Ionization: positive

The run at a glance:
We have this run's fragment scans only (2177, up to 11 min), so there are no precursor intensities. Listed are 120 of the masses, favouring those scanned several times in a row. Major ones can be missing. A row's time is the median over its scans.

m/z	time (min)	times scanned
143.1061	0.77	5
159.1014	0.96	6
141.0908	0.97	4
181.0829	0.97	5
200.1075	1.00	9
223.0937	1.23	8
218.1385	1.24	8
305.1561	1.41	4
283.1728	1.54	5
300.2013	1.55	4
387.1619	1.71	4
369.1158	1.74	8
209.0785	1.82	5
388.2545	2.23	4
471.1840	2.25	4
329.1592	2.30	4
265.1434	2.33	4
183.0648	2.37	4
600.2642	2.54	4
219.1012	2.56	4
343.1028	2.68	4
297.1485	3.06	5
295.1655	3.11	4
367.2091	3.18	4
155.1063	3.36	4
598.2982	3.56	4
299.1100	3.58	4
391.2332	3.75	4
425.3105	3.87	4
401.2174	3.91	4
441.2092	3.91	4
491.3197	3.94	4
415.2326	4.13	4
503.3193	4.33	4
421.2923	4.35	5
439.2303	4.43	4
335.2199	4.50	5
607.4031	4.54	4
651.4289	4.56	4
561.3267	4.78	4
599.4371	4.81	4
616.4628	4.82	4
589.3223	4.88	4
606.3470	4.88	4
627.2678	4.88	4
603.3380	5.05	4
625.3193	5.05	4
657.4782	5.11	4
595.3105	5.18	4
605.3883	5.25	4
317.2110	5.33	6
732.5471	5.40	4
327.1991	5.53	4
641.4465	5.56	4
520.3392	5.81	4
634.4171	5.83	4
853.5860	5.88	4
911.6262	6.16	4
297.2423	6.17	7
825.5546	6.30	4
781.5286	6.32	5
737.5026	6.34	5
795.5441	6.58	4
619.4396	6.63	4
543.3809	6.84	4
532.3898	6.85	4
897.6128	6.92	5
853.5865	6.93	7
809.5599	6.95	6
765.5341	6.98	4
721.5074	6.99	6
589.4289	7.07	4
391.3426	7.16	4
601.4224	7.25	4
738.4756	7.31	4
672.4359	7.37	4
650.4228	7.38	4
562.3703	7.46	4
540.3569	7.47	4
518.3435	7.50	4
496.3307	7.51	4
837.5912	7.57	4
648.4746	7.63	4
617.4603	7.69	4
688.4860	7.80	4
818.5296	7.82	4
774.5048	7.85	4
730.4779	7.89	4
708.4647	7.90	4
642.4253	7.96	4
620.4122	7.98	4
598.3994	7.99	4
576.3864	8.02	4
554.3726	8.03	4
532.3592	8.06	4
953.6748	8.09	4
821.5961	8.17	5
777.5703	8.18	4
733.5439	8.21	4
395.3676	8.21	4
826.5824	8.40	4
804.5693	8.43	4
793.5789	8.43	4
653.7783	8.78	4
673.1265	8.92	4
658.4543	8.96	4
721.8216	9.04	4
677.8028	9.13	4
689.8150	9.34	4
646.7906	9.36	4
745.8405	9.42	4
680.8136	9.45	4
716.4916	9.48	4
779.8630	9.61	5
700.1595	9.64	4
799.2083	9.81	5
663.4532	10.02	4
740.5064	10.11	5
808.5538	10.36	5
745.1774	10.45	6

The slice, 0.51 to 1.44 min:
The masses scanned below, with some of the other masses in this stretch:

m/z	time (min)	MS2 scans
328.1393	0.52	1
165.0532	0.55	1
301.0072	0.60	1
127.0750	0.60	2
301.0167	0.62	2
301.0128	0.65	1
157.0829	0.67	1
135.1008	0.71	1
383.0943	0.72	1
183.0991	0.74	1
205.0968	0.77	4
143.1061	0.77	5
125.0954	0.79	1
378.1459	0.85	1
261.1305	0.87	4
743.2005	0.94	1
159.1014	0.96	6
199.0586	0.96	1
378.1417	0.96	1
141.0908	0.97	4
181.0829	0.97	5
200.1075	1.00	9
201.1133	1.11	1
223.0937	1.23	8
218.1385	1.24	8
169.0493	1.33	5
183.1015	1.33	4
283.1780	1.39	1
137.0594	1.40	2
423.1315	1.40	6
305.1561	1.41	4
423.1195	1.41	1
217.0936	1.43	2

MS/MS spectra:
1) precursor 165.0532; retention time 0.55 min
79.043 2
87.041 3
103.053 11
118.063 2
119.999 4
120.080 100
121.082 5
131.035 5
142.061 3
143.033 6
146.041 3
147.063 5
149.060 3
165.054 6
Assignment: Small ions: 103.053 C8H7+. No confident formula. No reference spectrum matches.

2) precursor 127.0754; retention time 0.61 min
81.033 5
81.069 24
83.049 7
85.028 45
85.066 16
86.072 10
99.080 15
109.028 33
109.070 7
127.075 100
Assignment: Tentative composition C7H11O2+.
Possible structures for C7H10O2 [M+H]+ (probability):
  0.18 5-methylhex-4-ene-2,3-dione, CC(=O)C(=O)C=C(C)C
  0.82 none of these
Fragment ions:
  127.075 C7H11O2+ (precursor)
  99.080 C6H11O+ (CO lost)
  85.028 C4H5O2+ (C3H6 lost)
  83.049 C5H7O+ (C2H4O lost)
  81.033 C5H5O+ (C2H6O lost)

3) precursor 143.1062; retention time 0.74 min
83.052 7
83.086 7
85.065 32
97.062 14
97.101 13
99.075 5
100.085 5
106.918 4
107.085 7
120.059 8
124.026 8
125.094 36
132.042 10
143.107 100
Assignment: Ion formula C8H15O2+; adduct and structure open. A better scan would help confirm this.

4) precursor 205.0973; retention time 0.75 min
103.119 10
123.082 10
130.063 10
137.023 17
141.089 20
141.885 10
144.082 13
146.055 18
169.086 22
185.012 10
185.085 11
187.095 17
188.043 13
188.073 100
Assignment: Ion C11H13N2O2+, likely [M+H]+ of C11H12N2O2; structure open.

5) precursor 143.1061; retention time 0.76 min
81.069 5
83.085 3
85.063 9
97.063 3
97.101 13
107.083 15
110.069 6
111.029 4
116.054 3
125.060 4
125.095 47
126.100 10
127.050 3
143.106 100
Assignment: Ion C8H15O2+, likely [M+H]+ of C8H14O2; structure open. A better scan would help confirm this.
Possible structures for C8H14O2 [M+H]+ (probability):
  0.25 CCCC1CCCC(=O)O1
  0.07 gamma-Octanolactone, CCCCC1CCC(=O)O1
  0.05 4-butyl-2-methylidene-1,3-dioxolane, C=C1OCC(CCCC)O1
  0.63 none of these
Fragment ions:
  143.106 C8H15O2+ (precursor)
  125.095 C8H13O+ (H2O lost)
  97.101 C7H13+ (CH2O2 lost)
  83.085 C6H11+ (C2H4O2 lost)

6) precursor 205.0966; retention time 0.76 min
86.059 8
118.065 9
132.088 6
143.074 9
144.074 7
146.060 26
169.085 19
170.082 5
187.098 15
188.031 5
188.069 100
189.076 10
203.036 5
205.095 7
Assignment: Ion C11H13N2O2+, likely [M+H]+ of C11H12N2O2; structure open.

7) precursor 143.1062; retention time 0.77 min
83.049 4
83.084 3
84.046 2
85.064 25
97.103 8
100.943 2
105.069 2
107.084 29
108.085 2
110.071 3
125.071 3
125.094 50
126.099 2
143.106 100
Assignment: Ion formula C8H15O2+; adduct and structure open. A better scan would help confirm this.

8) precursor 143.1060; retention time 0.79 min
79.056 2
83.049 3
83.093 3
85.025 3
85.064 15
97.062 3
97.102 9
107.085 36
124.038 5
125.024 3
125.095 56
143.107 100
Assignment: Ion formula C8H15O2+; adduct and structure open. A better scan would help confirm this.

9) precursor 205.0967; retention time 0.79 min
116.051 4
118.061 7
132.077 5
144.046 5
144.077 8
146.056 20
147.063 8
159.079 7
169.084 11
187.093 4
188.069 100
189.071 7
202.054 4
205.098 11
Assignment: Ion C11H13N2O2+, likely [M+H]+ of C11H12N2O2; structure open.
Possible structures for C11H12N2O2 [M+H]+ (probability):
  0.26 Tryptophan, NC(Cc1c[nH]c2ccccc12)C(=O)O
  0.05 2-(1H-indol-3-ylmethylamino)acetic acid, O=C(O)CNCc1c[nH]c2ccccc12
  0.69 none of these
Fragment ions:
  205.098 C11H13N2O2+ (precursor)
  188.069 C11H10NO2+ (NH3 lost)

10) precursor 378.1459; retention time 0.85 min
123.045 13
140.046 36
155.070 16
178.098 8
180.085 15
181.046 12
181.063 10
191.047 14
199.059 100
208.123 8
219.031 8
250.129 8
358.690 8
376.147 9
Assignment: Small ions: 155.070 C8H11O3+, 123.045 C7H7O2+. No confident formula. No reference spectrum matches.

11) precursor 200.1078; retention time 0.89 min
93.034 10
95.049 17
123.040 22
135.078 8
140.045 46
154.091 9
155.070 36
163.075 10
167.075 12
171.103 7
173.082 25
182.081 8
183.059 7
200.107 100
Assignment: Tentative composition C13H14NO+. A better scan would help confirm this.

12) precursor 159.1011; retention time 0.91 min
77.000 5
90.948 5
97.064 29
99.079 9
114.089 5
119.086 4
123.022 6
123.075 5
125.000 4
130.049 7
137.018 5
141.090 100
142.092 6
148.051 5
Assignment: Ion C8H15O3+, likely [M+H]+ of C8H14O3; structure open. A better scan would help confirm this.
Fragment ions:
  141.090 C8H13O2+ (H2O lost)
  97.064 C6H9O+ (C2H6O2 lost)

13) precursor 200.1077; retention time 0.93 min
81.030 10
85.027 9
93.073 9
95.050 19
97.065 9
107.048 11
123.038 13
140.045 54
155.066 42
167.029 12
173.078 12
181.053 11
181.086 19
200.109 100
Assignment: No confident formula. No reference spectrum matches.

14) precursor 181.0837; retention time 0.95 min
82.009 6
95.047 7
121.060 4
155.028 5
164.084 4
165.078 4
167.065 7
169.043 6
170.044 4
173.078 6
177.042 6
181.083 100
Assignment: Appears at about the same time as scan 12, and the two masses fit one molecule, C8H14O3, as [M+H]+ there and [M+Na]+ here. So this ion is probably C8H14NaO3+.

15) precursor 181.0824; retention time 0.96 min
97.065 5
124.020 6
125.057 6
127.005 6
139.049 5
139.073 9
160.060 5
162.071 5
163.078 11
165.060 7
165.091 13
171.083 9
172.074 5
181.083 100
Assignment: Comes out with scan 12, and together they fit one molecule, C8H14O3, as [M+H]+ there and [M+Na]+ here. That would make the ion C8H14NaO3+.

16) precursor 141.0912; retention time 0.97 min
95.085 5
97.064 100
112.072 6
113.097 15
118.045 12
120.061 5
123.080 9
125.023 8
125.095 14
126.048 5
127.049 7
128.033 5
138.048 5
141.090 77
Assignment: Ion formula C8H13O2+; adduct and structure open. A better scan would help confirm this.
Fragment ions:
  141.090 C8H13O2+ (precursor)
  123.080 C8H11O+ (H2O lost)
  97.064 C6H9O+ (C2H4O lost)
  95.085 C7H11+ (CH2O2 lost)

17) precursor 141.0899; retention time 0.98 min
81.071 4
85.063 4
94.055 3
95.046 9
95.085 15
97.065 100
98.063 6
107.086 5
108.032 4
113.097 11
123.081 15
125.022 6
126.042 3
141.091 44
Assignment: Ion formula C8H13O2+; adduct and structure open. A better scan would help confirm this.
Fragment ions:
  141.091 C8H13O2+ (precursor)
  123.081 C8H11O+ (H2O lost)
  113.097 C7H13O+ (CO lost)
  97.065 C6H9O+ (C2H4O lost)
  95.085 C7H11+ (CH2O2 lost)

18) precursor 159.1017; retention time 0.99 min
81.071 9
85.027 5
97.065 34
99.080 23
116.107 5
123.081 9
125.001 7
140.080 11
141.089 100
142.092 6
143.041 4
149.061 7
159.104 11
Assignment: Tentative composition C8H15O3+. A better scan would help confirm this.

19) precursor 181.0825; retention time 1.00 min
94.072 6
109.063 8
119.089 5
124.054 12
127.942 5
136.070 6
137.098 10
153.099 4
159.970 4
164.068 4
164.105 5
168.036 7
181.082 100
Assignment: Comes out with scan 12, and together they fit one molecule, C8H14O3, as [M+H]+ there and [M+Na]+ here. That would make the ion C8H14NaO3+.

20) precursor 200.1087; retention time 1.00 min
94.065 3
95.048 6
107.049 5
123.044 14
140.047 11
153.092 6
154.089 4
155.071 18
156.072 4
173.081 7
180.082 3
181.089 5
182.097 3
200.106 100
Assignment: Neutral losses: H2O to 182.097. Small ions: 94.065 C6H8N+. No confident formula. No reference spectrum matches.

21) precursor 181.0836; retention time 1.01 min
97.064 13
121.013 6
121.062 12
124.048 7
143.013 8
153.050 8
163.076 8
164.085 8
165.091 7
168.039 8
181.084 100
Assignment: Comes out with scan 12, and the two masses fit one molecule, C8H14O3, as [M+H]+ there and [M+Na]+ here. [M+Na]+ of C8H14O3; best candidate, uncertain: Ethyl 3-oxohexanoate, CCCC(=O)CC(=O)OCC.

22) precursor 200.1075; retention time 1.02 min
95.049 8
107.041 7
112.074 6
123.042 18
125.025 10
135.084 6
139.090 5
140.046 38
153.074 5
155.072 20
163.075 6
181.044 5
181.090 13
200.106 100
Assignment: Tentative composition C13H14NO+. A better scan would help confirm this.

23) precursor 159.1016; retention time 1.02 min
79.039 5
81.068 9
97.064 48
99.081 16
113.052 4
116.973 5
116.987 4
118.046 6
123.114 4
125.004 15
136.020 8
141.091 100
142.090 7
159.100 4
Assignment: Comes out with scan 21, and the two masses fit one molecule, C8H14O3, as [M+Na]+ there and [M+H]+ here. That would make the ion C8H15O3+.
Fragment ions:
  159.100 C8H15O3+ (precursor)
  141.091 C8H13O2+ (H2O lost)
  99.081 C6H11O+ (C2H4O2 lost)
  97.064 C6H9O+ (C2H6O2 lost)
  79.039 C2H7O3+ (C6H8 lost)

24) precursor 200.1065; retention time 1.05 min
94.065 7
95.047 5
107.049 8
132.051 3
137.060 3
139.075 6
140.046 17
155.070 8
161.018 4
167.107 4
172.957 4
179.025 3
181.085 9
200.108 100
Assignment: Tentative composition C13H14NO+. A better scan would help confirm this.

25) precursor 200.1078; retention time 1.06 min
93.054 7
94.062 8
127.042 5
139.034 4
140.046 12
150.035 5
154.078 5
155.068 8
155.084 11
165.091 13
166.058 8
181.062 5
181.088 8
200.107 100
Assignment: Tentative composition C13H14NO+. A better scan would help confirm this.

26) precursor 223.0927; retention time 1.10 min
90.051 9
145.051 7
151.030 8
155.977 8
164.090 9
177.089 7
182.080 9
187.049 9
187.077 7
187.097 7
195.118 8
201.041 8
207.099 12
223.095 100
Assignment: Tentative composition C10H16NaO4+. A better scan would help confirm this.

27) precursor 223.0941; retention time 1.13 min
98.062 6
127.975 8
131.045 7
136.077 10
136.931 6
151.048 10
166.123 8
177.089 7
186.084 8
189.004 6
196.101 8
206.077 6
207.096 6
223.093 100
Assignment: Tentative composition C10H16NaO4+. A better scan would help confirm this.

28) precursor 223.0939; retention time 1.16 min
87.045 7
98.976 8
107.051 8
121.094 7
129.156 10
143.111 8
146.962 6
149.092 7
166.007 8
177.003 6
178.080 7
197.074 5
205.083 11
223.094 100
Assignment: Tentative composition C10H16NaO4+. A better scan would help confirm this.

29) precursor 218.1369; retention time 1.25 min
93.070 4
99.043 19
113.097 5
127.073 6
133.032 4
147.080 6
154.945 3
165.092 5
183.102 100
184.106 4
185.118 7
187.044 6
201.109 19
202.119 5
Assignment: Neutral losses: NH3 to 201.109. No confident formula. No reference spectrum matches.

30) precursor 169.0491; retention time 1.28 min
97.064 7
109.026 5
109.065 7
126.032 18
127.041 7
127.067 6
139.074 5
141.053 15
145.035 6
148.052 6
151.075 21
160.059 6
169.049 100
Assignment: Ion formula C8H9O4+; adduct and structure open. A better scan would help confirm this.

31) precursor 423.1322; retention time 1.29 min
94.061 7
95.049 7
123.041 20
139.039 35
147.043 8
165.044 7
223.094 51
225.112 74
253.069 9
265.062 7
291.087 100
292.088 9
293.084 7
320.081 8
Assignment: Small ions: 95.049 C6H7O+. Ranked ion formulas (unconfirmed): C18H23N4O6S+ 0.11. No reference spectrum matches.

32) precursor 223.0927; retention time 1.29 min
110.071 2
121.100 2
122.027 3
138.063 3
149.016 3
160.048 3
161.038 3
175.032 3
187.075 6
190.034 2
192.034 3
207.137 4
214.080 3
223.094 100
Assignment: Tentative composition C10H16NaO4+. A better scan would help confirm this.

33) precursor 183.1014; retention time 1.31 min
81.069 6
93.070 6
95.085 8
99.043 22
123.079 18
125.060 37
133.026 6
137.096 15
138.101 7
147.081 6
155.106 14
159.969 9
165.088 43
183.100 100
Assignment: Ion formula C10H15O3+; adduct and structure open. A better scan would help confirm this.

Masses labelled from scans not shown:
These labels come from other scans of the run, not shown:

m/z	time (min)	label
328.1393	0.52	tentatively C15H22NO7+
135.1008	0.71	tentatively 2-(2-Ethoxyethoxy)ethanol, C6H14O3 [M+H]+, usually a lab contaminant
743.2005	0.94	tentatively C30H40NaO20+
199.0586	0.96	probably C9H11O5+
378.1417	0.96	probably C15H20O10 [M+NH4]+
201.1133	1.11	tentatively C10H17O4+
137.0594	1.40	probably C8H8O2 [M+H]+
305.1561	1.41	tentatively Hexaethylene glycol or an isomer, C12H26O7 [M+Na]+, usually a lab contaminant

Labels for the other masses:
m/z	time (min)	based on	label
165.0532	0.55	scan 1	not assigned
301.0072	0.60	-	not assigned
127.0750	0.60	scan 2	tentatively C7H11O2+
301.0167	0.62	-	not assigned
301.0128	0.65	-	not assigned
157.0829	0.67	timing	probably [M+Na]+ of the molecule that gives 135.1008 (tentatively 2-(2-Ethoxyethoxy)ethanol), usually a lab contaminant
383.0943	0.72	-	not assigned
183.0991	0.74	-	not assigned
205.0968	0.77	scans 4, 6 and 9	probably C11H12N2O2 [M+H]+
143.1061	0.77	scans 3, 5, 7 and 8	probably C8H14O2 [M+H]+
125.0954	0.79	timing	probably [M+H-H2O]+ of the molecule that gives 143.1061 (C8H14O2)
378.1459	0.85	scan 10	not assigned
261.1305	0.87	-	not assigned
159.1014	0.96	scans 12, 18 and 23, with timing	probably [M+H]+ of the molecule that gives 181.0829 (tentatively Ethyl 3-oxohexanoate)
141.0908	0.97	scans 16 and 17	probably C8H13O2+
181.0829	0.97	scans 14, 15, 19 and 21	tentatively Ethyl 3-oxohexanoate, C8H14O3 [M+Na]+
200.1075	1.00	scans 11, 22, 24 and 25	tentatively C13H14NO+
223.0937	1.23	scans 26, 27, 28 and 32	tentatively C10H16NaO4+
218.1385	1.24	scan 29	not assigned
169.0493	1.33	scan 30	probably C8H9O4+
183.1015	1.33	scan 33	probably C10H15O3+
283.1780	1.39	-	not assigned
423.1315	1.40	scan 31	not assigned
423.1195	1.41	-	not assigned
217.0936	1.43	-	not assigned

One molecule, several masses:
- At 0.71 min, 2 masses probably come from one molecule, tentatively 2-(2-Ethoxyethoxy)ethanol (C6H14O3), usually a lab contaminant: 135.1008 [M+H]+ and 157.0829 [M+Na]+.
- At 0.77 min, 2 masses probably come from one molecule, C8H14O2: 143.1061 [M+H]+ and 125.0954 [M+H-H2O]+.
- At 0.97 min, 2 masses probably come from one molecule, tentatively Ethyl 3-oxohexanoate (C8H14O3): 181.0829 [M+Na]+ and 159.1014 [M+H]+.